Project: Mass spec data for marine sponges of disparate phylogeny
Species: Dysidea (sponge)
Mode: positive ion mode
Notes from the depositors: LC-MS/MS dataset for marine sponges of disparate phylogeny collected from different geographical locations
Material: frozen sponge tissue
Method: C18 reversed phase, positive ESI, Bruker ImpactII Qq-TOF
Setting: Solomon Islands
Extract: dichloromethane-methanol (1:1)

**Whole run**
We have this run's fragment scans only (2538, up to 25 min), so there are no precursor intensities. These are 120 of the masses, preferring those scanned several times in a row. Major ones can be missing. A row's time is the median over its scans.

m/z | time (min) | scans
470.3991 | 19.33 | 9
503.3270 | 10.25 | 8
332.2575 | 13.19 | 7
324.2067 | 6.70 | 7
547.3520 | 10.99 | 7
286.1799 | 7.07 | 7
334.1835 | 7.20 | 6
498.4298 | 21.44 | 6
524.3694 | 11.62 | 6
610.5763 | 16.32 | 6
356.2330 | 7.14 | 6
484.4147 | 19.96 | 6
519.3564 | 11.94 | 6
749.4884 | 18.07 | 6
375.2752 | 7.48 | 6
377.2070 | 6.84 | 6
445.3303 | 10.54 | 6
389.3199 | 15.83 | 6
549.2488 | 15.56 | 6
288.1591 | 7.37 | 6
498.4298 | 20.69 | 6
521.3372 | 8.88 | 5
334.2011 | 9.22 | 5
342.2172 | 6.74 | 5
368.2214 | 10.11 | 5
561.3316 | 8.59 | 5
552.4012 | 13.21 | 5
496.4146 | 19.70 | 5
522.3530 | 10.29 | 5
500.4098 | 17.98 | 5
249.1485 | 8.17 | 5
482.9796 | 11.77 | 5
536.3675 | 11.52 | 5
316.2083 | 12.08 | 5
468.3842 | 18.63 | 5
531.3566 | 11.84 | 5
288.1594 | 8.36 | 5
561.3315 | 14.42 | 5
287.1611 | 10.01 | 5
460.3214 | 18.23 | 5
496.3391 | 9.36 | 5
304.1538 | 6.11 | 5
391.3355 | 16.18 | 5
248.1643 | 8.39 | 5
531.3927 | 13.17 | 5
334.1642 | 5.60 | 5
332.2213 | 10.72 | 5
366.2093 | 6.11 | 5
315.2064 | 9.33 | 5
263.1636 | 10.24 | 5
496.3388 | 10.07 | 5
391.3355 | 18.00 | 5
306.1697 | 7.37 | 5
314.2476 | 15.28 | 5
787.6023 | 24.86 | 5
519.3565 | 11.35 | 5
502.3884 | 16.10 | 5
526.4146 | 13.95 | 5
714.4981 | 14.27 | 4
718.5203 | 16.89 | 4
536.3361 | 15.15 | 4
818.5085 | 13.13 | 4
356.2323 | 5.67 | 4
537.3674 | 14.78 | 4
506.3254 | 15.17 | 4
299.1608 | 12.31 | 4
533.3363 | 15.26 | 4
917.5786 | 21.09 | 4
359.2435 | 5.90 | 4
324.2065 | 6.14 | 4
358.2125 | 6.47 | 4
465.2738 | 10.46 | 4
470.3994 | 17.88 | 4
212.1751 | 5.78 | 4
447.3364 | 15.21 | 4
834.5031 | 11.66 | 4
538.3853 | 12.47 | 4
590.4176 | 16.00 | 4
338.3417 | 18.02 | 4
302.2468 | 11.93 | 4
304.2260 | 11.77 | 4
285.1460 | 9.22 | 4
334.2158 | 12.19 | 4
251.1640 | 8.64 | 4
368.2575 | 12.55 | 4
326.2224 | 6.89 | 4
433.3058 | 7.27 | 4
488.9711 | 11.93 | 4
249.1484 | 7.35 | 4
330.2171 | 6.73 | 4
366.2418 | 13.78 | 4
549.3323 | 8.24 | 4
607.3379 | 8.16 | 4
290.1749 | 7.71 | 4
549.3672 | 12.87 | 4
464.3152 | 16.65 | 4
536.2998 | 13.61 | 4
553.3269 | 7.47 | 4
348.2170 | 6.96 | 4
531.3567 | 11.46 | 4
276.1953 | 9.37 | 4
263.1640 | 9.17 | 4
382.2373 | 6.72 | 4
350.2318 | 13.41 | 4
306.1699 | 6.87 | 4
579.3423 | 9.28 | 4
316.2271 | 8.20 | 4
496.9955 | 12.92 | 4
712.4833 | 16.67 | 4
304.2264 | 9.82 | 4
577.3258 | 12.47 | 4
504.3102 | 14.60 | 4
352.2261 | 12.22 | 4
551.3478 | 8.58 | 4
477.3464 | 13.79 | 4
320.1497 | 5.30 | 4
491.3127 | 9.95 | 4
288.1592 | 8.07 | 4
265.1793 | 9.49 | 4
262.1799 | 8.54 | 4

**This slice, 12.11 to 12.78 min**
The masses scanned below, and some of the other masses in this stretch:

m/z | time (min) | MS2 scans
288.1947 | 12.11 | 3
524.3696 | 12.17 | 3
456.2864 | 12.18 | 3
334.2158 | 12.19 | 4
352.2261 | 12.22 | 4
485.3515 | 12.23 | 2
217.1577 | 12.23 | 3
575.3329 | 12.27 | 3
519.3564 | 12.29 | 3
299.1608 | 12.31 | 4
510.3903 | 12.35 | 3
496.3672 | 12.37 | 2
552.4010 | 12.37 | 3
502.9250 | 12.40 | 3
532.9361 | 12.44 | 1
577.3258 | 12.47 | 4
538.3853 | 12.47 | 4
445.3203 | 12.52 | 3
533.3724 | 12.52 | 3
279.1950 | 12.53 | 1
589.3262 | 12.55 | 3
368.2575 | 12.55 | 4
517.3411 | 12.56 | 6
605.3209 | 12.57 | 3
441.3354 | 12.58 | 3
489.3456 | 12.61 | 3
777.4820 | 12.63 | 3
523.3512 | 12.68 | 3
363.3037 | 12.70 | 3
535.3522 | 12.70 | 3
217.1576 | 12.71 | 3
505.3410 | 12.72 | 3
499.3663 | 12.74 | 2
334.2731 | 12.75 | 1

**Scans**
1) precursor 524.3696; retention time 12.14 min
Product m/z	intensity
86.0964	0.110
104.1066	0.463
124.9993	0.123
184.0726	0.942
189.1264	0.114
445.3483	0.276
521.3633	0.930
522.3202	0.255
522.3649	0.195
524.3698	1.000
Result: lysophosphatidylcholine; LPC 18:0; C26H54NO7P; [M+H]+. The spectrum gives chain length, not branching or attachment site.
Peaks: m/z 189.1264 C13H17O+; m/z 184.0726 C5H15NO4P+; m/z 124.9993 C2H6O4P+; m/z 104.1066 C5H14NO+; m/z 86.0964 C5H12N+

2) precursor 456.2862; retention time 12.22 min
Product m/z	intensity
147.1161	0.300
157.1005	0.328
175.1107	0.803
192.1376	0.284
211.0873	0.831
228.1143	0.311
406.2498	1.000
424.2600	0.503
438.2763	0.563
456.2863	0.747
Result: Ion formula probably C25H43ClNO4+. Confidence 0.54.
Peaks: m/z 456.2863 precursor; m/z 438.2763 C25H41ClNO3+ (H2O lost); m/z 424.2600 C24H39ClNO3+ (CH4O lost); m/z 406.2498 C24H37ClNO2+; m/z 228.1143 C12H19ClNO+; m/z 211.0873 C12H16ClO+; m/z 192.1376 C12H18NO+; m/z 175.1107 C12H15O+; m/z 157.1005 C12H13+; m/z 147.1161 C11H15+

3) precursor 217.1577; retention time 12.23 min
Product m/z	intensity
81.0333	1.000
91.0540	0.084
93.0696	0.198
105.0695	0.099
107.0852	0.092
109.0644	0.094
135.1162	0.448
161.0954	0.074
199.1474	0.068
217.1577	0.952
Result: Ion formula C15H21O+; adduct and structure open. Confidence 1.00.
Peaks: m/z 217.1577 precursor; m/z 199.1474 C15H19+ (H2O lost); m/z 161.0954 C11H13O+ (C4H8 lost); m/z 109.0644 C7H9O+ (C8H12 lost); m/z 107.0852 C8H11+ (C7H10O lost); m/z 105.0695 C8H9+ (C7H12O lost); m/z 93.0696 C7H9+ (C8H12O lost); m/z 91.0540 C7H7+ (C8H14O lost); m/z 81.0333 C5H5O+ (C10H16 lost)

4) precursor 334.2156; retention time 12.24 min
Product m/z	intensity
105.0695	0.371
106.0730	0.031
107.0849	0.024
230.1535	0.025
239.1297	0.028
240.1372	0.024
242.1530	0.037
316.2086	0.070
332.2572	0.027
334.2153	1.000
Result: Ion formula C23H28NO+; adduct and structure open. Confidence 1.00.
Peaks: m/z 334.2153 precursor; m/z 242.1530 C16H20NO+ (C7H8 lost); m/z 240.1372 C16H18NO+ (C7H10 lost); m/z 230.1535 C15H20NO+ (C8H8 lost); m/z 107.0849 C8H11+; m/z 105.0695 C8H9+

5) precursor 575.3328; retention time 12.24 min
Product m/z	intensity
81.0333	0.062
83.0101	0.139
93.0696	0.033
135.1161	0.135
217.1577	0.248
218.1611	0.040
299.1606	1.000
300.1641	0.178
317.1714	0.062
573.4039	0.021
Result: Ion formula C34H48NaO6+; adduct and structure open. Confidence 0.97.
Peaks: m/z 317.1714 C17H26NaO4+; m/z 299.1606 C17H24NaO3+; m/z 217.1577 C15H21O+; m/z 83.0101 C2H4NaO2+; m/z 81.0333 C5H5O+

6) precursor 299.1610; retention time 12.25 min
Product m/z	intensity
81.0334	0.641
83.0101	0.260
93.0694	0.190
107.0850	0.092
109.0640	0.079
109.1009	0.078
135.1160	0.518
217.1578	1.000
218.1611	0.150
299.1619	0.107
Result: C17H24NaO3+; most likely C17H24O3 as [M+Na]+. No structure assigned. Confidence 0.99.
Peaks: m/z 299.1619 precursor; m/z 217.1578 C15H21O+ (C2H3NaO2 lost); m/z 109.1009 C8H13+ (C9H11NaO3 lost); m/z 109.0640 C7H9O+ (C10H15NaO2 lost); m/z 107.0850 C8H11+ (C9H13NaO3 lost); m/z 93.0694 C7H9+; m/z 83.0101 C2H4NaO2+; m/z 81.0334 C5H5O+

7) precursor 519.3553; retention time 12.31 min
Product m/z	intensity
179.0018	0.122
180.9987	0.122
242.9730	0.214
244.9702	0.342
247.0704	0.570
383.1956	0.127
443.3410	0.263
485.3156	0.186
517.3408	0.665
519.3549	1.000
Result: Not annotated.

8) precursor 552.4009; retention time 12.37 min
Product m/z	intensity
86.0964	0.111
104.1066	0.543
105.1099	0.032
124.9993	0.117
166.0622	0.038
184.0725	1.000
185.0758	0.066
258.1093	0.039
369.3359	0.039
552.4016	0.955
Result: lysophosphatidylcholine; LPC 20:0; C28H58NO7P; [M+H]+.
Peaks: m/z 552.4016 precursor; m/z 184.0725 C5H15NO4P+; m/z 124.9993 C2H6O4P+; m/z 104.1066 C5H14NO+; m/z 86.0964 C5H12N+

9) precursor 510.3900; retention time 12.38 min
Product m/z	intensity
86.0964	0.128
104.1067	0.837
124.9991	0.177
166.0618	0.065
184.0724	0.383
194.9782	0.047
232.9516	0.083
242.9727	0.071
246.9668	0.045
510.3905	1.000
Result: Likely the lipid LPC O-18:0 (C26H56NO6P, [M+H]+). Confidence 0.74.
Peaks: m/z 510.3905 precursor; m/z 184.0724 C5H15NO4P+; m/z 166.0618 C5H13NO3P+; m/z 124.9991 C2H6O4P+; m/z 104.1067 C5H14NO+; m/z 86.0964 C5H12N+

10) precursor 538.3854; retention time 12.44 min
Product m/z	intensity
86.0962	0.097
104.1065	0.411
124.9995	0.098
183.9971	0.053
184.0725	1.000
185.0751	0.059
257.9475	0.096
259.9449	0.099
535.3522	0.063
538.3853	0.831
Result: lysophosphatidylcholine; LPC 19:0; C27H56NO7P; [M+H]+. Branching and the place of the chain on the backbone are not determined.
Peaks: m/z 538.3853 precursor; m/z 184.0725 C5H15NO4P+; m/z 124.9995 C2H6O4P+; m/z 104.1065 C5H14NO+; m/z 86.0962 C5H12N+

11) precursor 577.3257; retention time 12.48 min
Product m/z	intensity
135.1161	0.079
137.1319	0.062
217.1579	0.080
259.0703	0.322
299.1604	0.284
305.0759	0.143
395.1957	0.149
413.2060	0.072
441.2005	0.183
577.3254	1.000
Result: Low-mass fragments fit 137.1319 C10H17+.

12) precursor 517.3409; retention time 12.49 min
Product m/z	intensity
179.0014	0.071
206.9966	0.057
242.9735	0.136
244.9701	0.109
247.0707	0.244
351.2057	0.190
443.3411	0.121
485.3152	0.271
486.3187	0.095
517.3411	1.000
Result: Ion formula probably C33H45N2O3+. This scan alone may not settle the call.

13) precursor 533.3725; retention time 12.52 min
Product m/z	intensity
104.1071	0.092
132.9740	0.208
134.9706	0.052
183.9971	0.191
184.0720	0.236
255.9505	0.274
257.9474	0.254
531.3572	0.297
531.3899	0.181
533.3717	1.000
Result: Low-mass fragments fit 104.1071 C5H14NO+.

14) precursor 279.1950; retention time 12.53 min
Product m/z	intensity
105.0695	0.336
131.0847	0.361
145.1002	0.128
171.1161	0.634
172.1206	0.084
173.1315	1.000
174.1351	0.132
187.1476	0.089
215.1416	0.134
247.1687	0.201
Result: C17H27O3+; most likely C17H26O3 as [M+H]+. No structure assigned. Confidence 0.83.
Candidates for C17H26O3 [M+H]+, with the chance of each: Applamatine B, COCCc1c(C)cc2c(c1C)CC(C)(CO)C2OC 18%; not listed 82%
Peaks: m/z 247.1687 C16H23O2+ (CH4O lost); m/z 215.1416 C15H19O+; m/z 187.1476 C14H19+ (C3H8O3 lost); m/z 173.1315 C13H17+ (C4H10O3 lost); m/z 145.1002 C11H13+ (C6H14O3 lost); m/z 131.0847 C10H11+ (C7H16O3 lost); m/z 105.0695 C8H9+ (C9H18O3 lost)

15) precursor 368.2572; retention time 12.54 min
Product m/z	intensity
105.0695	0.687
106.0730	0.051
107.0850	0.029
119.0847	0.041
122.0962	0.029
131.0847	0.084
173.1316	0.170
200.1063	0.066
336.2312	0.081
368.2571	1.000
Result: Ion formula C24H34NO2+; adduct and structure open. Confidence 1.00.
Peaks: m/z 368.2571 precursor; m/z 336.2312 C23H30NO+ (CH4O lost); m/z 200.1063 C13H14NO+ (C11H20O lost); m/z 173.1316 C13H17+ (C11H17NO2 lost); m/z 131.0847 C10H11+; m/z 122.0962 C8H12N+; m/z 119.0847 C9H11+; m/z 107.0850 C8H11+; m/z 105.0695 C8H9+

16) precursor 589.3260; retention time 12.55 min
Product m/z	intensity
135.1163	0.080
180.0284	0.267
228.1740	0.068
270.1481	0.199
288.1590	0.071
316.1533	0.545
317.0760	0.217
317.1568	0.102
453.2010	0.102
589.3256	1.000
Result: Ion formula probably C35H45N2O6+. Confidence 0.65.
Peaks: m/z 589.3256 precursor; m/z 453.2010 C25H29N2O6+ (C10H16 lost); m/z 317.0760 C15H13N2O6+; m/z 316.1533 C18H22NO4+; m/z 288.1590 C17H22NO3+; m/z 270.1481 C17H20NO2+; m/z 228.1740 C16H22N+; m/z 180.0284 C8H6NO4+

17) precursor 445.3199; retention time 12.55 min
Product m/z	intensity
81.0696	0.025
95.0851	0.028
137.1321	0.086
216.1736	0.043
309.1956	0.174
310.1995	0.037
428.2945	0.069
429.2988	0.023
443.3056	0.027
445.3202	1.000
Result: C30H41N2O+; most likely C30H40N2O as [M+H]+. No structure assigned. Confidence 0.94.
Peaks: m/z 445.3202 precursor; m/z 428.2945 C30H38NO+ (NH3 lost); m/z 309.1956 C20H25N2O+ (C10H16 lost); m/z 216.1736 C15H22N+; m/z 137.1321 C10H17+; m/z 95.0851 C7H11+; m/z 81.0696 C6H9+

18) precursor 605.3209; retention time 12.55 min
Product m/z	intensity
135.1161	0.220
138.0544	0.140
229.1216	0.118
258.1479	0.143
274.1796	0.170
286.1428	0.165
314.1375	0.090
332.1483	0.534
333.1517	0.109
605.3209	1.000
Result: C35H45N2O7+; most likely C35H44N2O7 as [M+H]+. No structure assigned. Confidence 0.77.
Peaks: m/z 605.3209 precursor; m/z 332.1483 C18H22NO5+; m/z 314.1375 C18H20NO4+; m/z 286.1428 C17H20NO3+; m/z 274.1796 C17H24NO2+; m/z 258.1479 C16H20NO2+; m/z 229.1216 C15H17O2+; m/z 138.0544 C7H8NO2+

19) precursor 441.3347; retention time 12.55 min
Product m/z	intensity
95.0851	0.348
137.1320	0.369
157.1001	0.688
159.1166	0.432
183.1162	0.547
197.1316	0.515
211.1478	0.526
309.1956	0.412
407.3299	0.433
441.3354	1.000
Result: Ion formula C29H45O3+; adduct and structure open. Confidence 1.00. Likely class: Steroids and steroid derivatives.
Peaks: m/z 441.3354 precursor; m/z 211.1478 C16H19+; m/z 197.1316 C15H17+; m/z 183.1162 C14H15+; m/z 159.1166 C12H15+; m/z 157.1001 C12H13+; m/z 137.1320 C10H17+; m/z 95.0851 C7H11+

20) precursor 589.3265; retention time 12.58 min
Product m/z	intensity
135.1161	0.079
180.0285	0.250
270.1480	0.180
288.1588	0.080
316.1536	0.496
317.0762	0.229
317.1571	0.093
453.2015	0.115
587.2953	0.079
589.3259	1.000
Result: Ion formula probably C35H45N2O6+. Confidence 0.65.
Peaks: m/z 589.3259 precursor; m/z 453.2015 C25H29N2O6+ (C10H16 lost); m/z 317.0762 C15H13N2O6+; m/z 316.1536 C18H22NO4+; m/z 288.1588 C17H22NO3+; m/z 270.1480 C17H20NO2+; m/z 180.0285 C8H6NO4+

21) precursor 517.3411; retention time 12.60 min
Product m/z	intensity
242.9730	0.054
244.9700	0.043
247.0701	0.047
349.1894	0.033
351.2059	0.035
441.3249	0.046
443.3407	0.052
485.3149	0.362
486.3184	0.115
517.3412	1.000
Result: Ion formula probably C33H45N2O3+. Confidence 0.81.
Peaks: m/z 517.3412 precursor; m/z 485.3149 C32H41N2O2+ (CH4O lost); m/z 443.3407 C31H43N2+ (C2H2O3 lost); m/z 441.3249 C31H41N2+ (C2H4O3 lost); m/z 351.2059 C22H27N2O2+ (C11H18O lost); m/z 349.1894 C22H25N2O2+ (C11H20O lost)

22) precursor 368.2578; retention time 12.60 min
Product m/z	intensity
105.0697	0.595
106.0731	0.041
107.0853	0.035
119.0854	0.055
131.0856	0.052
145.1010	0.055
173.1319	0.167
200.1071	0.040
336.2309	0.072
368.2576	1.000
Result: Ion formula C24H34NO2+; adduct and structure open. Confidence 1.00.
Peaks: m/z 368.2576 precursor; m/z 336.2309 C23H30NO+ (CH4O lost); m/z 200.1071 C13H14NO+ (C11H20O lost); m/z 173.1319 C13H17+ (C11H17NO2 lost); m/z 145.1010 C11H13+; m/z 131.0856 C10H11+; m/z 119.0854 C9H11+; m/z 107.0853 C8H11+; m/z 105.0697 C8H9+

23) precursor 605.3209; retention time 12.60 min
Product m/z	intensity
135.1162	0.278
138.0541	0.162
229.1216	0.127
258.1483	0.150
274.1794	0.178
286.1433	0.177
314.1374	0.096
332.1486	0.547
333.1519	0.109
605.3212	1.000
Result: C35H45N2O7+; most likely C35H44N2O7 as [M+H]+. No structure assigned. Confidence 0.77.
Peaks: m/z 605.3212 precursor; m/z 332.1486 C18H22NO5+; m/z 314.1374 C18H20NO4+; m/z 286.1433 C17H20NO3+; m/z 274.1794 C17H24NO2+; m/z 258.1483 C16H20NO2+; m/z 229.1216 C15H17O2+; m/z 138.0541 C7H8NO2+

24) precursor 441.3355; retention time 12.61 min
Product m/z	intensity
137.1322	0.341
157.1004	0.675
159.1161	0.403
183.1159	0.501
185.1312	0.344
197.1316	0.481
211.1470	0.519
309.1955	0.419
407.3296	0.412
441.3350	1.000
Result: Ion formula C29H45O3+; adduct and structure open. Confidence 1.00. Likely class: Steroids and steroid derivatives.
Peaks: m/z 441.3350 precursor; m/z 211.1470 C16H19+; m/z 197.1316 C15H17+; m/z 185.1312 C14H17+; m/z 183.1159 C14H15+; m/z 159.1161 C12H15+; m/z 157.1004 C12H13+; m/z 137.1322 C10H17+

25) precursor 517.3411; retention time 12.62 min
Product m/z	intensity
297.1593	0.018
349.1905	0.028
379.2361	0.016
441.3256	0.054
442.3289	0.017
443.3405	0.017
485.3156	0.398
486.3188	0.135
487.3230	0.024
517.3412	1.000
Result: Ion formula probably C33H45N2O3+. Confidence 0.81.
Peaks: m/z 517.3412 precursor; m/z 485.3156 C32H41N2O2+ (CH4O lost); m/z 443.3405 C31H43N2+ (C2H2O3 lost); m/z 441.3256 C31H41N2+ (C2H4O3 lost); m/z 379.2361 C24H31N2O2+ (C9H14O lost); m/z 349.1905 C22H25N2O2+ (C11H20O lost); m/z 297.1593 C18H21N2O2+

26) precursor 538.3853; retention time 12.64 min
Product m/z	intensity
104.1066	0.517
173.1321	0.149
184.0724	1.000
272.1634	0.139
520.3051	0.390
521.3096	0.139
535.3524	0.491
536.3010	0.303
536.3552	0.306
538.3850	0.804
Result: Lipid: LPC 19:0 (C27H56NO7P, [M+H]+).
Peaks: m/z 538.3850 precursor; m/z 272.1634 C17H22NO2+; m/z 184.0724 C5H15NO4P+; m/z 173.1321 C13H17+; m/z 104.1066 C5H14NO+

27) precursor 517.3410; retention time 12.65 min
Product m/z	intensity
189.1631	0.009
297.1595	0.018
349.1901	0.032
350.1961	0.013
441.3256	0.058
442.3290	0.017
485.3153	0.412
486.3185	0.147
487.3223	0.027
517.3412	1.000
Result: Ion formula probably C33H45N2O3+. Confidence 0.81.
Peaks: m/z 517.3412 precursor; m/z 485.3153 C32H41N2O2+ (CH4O lost); m/z 441.3256 C31H41N2+ (C2H4O3 lost); m/z 349.1901 C22H25N2O2+ (C11H20O lost); m/z 297.1595 C18H21N2O2+

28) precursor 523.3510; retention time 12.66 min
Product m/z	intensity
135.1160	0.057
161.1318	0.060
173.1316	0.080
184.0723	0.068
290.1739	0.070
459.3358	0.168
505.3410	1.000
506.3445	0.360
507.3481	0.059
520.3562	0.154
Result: C32H47N2O4+; most likely C32H46N2O4 as [M+H]+. No structure assigned. Confidence 0.79.
Peaks: m/z 505.3410 C32H45N2O3+ (H2O lost); m/z 459.3358 C31H43N2O+ (CH2O2 + H2O lost); m/z 290.1739 C17H24NO3+; m/z 173.1316 C13H17+; m/z 161.1318 C12H17+

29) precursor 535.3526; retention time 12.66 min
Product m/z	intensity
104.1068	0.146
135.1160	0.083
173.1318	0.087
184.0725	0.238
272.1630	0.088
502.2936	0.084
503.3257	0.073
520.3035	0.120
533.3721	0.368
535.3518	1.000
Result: Losses from the precursor: CH4O to 503.3257. Low-mass fragments fit 173.1318 C13H17+, 104.1068 C5H14NO+.

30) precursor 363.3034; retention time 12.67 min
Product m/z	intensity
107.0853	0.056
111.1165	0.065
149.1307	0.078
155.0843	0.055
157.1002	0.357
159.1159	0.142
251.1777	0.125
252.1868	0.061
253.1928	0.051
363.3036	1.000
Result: Ion formula probably C27H39+. Confidence 0.89.
Peaks: m/z 363.3036 precursor; m/z 252.1868 C19H24+•; m/z 159.1159 C12H15+; m/z 157.1002 C12H13+; m/z 155.0843 C12H11+; m/z 111.1165 C8H15+; m/z 107.0853 C8H11+

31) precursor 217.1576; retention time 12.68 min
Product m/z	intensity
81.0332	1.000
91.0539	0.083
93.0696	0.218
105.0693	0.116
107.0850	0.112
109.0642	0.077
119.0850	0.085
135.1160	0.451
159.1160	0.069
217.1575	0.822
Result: Ion formula C15H21O+; adduct and structure open. Confidence 1.00.
Peaks: m/z 217.1575 precursor; m/z 159.1160 C12H15+ (C3H6O lost); m/z 119.0850 C9H11+ (C6H10O lost); m/z 109.0642 C7H9O+ (C8H12 lost); m/z 107.0850 C8H11+ (C7H10O lost); m/z 105.0693 C8H9+ (C7H12O lost); m/z 93.0696 C7H9+ (C8H12O lost); m/z 91.0539 C7H7+ (C8H14O lost); m/z 81.0332 C5H5O+ (C10H16 lost)

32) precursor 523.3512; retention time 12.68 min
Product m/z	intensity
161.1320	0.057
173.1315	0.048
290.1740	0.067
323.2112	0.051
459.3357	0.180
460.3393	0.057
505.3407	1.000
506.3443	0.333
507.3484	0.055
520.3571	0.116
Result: C32H47N2O4+; most likely C32H46N2O4 as [M+H]+. No structure assigned. Confidence 0.79.
Peaks: m/z 505.3407 C32H45N2O3+ (H2O lost); m/z 459.3357 C31H43N2O+ (CH2O2 + H2O lost); m/z 323.2112 C21H27N2O+; m/z 290.1740 C17H24NO3+; m/z 173.1315 C13H17+; m/z 161.1320 C12H17+

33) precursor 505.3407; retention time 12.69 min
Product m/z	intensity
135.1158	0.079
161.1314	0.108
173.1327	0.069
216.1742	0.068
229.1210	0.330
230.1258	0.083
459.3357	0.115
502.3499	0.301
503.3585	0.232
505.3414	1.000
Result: Ion formula probably C32H45N2O3+. Confidence 0.51.
Peaks: m/z 505.3414 precursor; m/z 459.3357 C31H43N2O+ (CH2O2 lost); m/z 229.1210 C15H17O2+; m/z 216.1742 C15H22N+; m/z 173.1327 C13H17+; m/z 161.1314 C12H17+

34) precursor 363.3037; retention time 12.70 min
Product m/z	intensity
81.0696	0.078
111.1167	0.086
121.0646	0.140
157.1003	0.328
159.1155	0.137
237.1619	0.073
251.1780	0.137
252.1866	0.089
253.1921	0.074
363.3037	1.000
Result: Ion formula probably C27H39+. Confidence 0.89.
Peaks: m/z 363.3037 precursor; m/z 252.1866 C19H24+•; m/z 251.1780 C19H23+ (C8H16 lost); m/z 157.1003 C12H13+; m/z 111.1167 C8H15+; m/z 81.0696 C6H9+

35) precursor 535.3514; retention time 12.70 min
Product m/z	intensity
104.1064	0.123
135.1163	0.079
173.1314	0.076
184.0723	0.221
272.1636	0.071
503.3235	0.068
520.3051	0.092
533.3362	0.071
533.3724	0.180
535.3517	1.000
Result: Losses from the precursor: CH4O to 503.3235. Low-mass fragments fit 173.1314 C13H17+, 104.1064 C5H14NO+.

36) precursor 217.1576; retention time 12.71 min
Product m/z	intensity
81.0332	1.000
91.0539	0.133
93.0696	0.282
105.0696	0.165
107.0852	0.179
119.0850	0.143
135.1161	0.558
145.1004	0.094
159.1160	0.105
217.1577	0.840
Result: Ion formula C15H21O+; adduct and structure open. Confidence 1.00.
Peaks: m/z 217.1577 precursor; m/z 159.1160 C12H15+ (C3H6O lost); m/z 145.1004 C11H13+ (C4H8O lost); m/z 119.0850 C9H11+ (C6H10O lost); m/z 107.0852 C8H11+ (C7H10O lost); m/z 105.0696 C8H9+ (C7H12O lost); m/z 93.0696 C7H9+ (C8H12O lost); m/z 91.0539 C7H7+ (C8H14O lost); m/z 81.0332 C5H5O+ (C10H16 lost)

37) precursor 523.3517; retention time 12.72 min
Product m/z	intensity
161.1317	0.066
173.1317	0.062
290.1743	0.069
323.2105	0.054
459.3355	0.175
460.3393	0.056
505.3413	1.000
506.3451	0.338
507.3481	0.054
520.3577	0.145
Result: C32H47N2O4+; most likely C32H46N2O4 as [M+H]+. No structure assigned. Confidence 0.79.
Peaks: m/z 505.3413 C32H45N2O3+ (H2O lost); m/z 459.3355 C31H43N2O+ (CH2O2 + H2O lost); m/z 323.2105 C21H27N2O+; m/z 290.1743 C17H24NO3+; m/z 173.1317 C13H17+; m/z 161.1317 C12H17+

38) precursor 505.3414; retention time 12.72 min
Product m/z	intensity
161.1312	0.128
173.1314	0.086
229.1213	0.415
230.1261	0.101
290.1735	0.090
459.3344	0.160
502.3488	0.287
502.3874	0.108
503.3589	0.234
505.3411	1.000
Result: Ion formula probably C32H45N2O3+. Confidence 0.51.
Peaks: m/z 505.3411 precursor; m/z 459.3344 C31H43N2O+ (CH2O2 lost); m/z 290.1735 C17H24NO3+; m/z 229.1213 C15H17O2+; m/z 173.1314 C13H17+

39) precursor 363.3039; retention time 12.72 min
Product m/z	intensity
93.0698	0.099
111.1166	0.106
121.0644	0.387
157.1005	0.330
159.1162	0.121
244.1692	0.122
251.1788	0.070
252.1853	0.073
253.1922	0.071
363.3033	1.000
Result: Ion formula probably C27H39+. Confidence 0.89.
Peaks: m/z 363.3033 precursor; m/z 251.1788 C19H23+ (C8H16 lost); m/z 159.1162 C12H15+; m/z 157.1005 C12H13+; m/z 111.1166 C8H15+; m/z 93.0698 C7H9+

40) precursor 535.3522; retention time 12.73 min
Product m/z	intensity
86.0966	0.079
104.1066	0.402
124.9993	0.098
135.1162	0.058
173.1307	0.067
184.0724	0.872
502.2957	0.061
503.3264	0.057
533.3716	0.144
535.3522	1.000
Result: Low-mass fragments fit 104.1066 C5H14NO+, 86.0966 C5H12N+. Tentative formulas, best first: C33H47N2O4+ 0.20.

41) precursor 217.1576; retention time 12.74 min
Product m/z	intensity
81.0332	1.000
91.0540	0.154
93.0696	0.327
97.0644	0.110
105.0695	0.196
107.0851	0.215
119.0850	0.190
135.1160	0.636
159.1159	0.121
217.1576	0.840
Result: Ion formula C15H21O+; adduct and structure open. Confidence 1.00.
Peaks: m/z 217.1576 precursor; m/z 159.1159 C12H15+ (C3H6O lost); m/z 119.0850 C9H11+ (C6H10O lost); m/z 107.0851 C8H11+ (C7H10O lost); m/z 105.0695 C8H9+ (C7H12O lost); m/z 97.0644 C6H9O+ (C9H12 lost); m/z 93.0696 C7H9+ (C8H12O lost); m/z 91.0540 C7H7+ (C8H14O lost); m/z 81.0332 C5H5O+ (C10H16 lost)

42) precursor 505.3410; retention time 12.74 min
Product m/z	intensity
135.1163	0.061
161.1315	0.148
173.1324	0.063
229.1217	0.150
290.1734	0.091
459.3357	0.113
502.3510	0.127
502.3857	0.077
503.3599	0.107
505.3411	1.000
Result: Ion formula probably C32H45N2O3+. Confidence 0.51.
Peaks: m/z 505.3411 precursor; m/z 459.3357 C31H43N2O+ (CH2O2 lost); m/z 290.1734 C17H24NO3+; m/z 229.1217 C15H17O2+; m/z 173.1324 C13H17+; m/z 161.1315 C12H17+

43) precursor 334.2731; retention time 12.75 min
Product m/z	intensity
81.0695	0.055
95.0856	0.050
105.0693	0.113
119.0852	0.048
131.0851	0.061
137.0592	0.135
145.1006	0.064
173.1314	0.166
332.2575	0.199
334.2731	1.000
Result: Ion formula C21H36NO2+; adduct and structure open. Confidence 0.99.
Peaks: m/z 334.2731 precursor; m/z 173.1314 C13H17+ (C8H19NO2 lost); m/z 145.1006 C11H13+ (C10H23NO2 lost); m/z 137.0592 C8H9O2+ (C13H27N lost); m/z 131.0851 C10H11+; m/z 119.0852 C9H11+; m/z 105.0693 C8H9+; m/z 95.0856 C7H11+; m/z 81.0695 C6H9+

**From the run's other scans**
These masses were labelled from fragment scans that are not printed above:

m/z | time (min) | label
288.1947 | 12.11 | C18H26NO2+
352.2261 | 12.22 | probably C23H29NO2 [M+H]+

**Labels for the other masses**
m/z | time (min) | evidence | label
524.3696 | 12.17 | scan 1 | LPC 18:0, C26H54NO7P [M+H]+
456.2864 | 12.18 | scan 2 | tentatively C25H43ClNO4+
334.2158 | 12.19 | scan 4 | C23H28NO+
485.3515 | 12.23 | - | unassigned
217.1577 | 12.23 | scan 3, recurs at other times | C15H21O+ (perhaps background, or a peak's tail)
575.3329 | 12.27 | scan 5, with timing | probably [2M+Na]+ of the molecule that gives 299.1608 (C17H24O3)
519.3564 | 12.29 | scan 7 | unassigned
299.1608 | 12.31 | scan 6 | probably C17H24O3 [M+Na]+
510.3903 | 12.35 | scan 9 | likely LPC O-18:0, C26H56NO6P [M+H]+
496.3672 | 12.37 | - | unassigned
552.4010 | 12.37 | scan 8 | LPC 20:0, C28H58NO7P [M+H]+
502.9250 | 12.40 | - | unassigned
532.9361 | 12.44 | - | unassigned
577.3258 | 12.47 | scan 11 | unassigned
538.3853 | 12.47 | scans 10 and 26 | LPC 19:0, C27H56NO7P [M+H]+
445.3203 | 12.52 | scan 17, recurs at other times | probably C30H40N2O [M+H]+ (perhaps background, or a peak's tail)
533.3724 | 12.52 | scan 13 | unassigned
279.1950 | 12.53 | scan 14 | probably C17H26O3 [M+H]+
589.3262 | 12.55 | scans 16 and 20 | tentatively C35H45N2O6+
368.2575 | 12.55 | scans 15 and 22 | C24H34NO2+
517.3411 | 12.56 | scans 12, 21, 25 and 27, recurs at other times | tentatively C33H45N2O3+ (perhaps background, or a peak's tail)
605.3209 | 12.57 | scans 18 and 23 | probably C35H44N2O7 [M+H]+
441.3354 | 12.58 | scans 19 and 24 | C29H45O3+
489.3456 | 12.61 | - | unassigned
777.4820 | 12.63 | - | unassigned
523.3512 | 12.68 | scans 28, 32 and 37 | probably C32H46N2O4 [M+H]+
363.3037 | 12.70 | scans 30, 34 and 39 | tentatively C27H39+
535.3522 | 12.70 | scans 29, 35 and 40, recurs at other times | unassigned (perhaps background, or a peak's tail)
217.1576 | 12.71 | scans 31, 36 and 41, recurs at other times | C15H21O+ (perhaps background, or a peak's tail)
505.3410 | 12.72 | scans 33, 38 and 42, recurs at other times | tentatively C32H45N2O3+ (perhaps background, or a peak's tail)
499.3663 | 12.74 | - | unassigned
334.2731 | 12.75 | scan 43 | C21H36NO2+

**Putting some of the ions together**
- At 12.31 min, 2 masses probably come from one molecule, C17H24O3: 299.1608 [M+Na]+ and 575.3329 [2M+Na]+.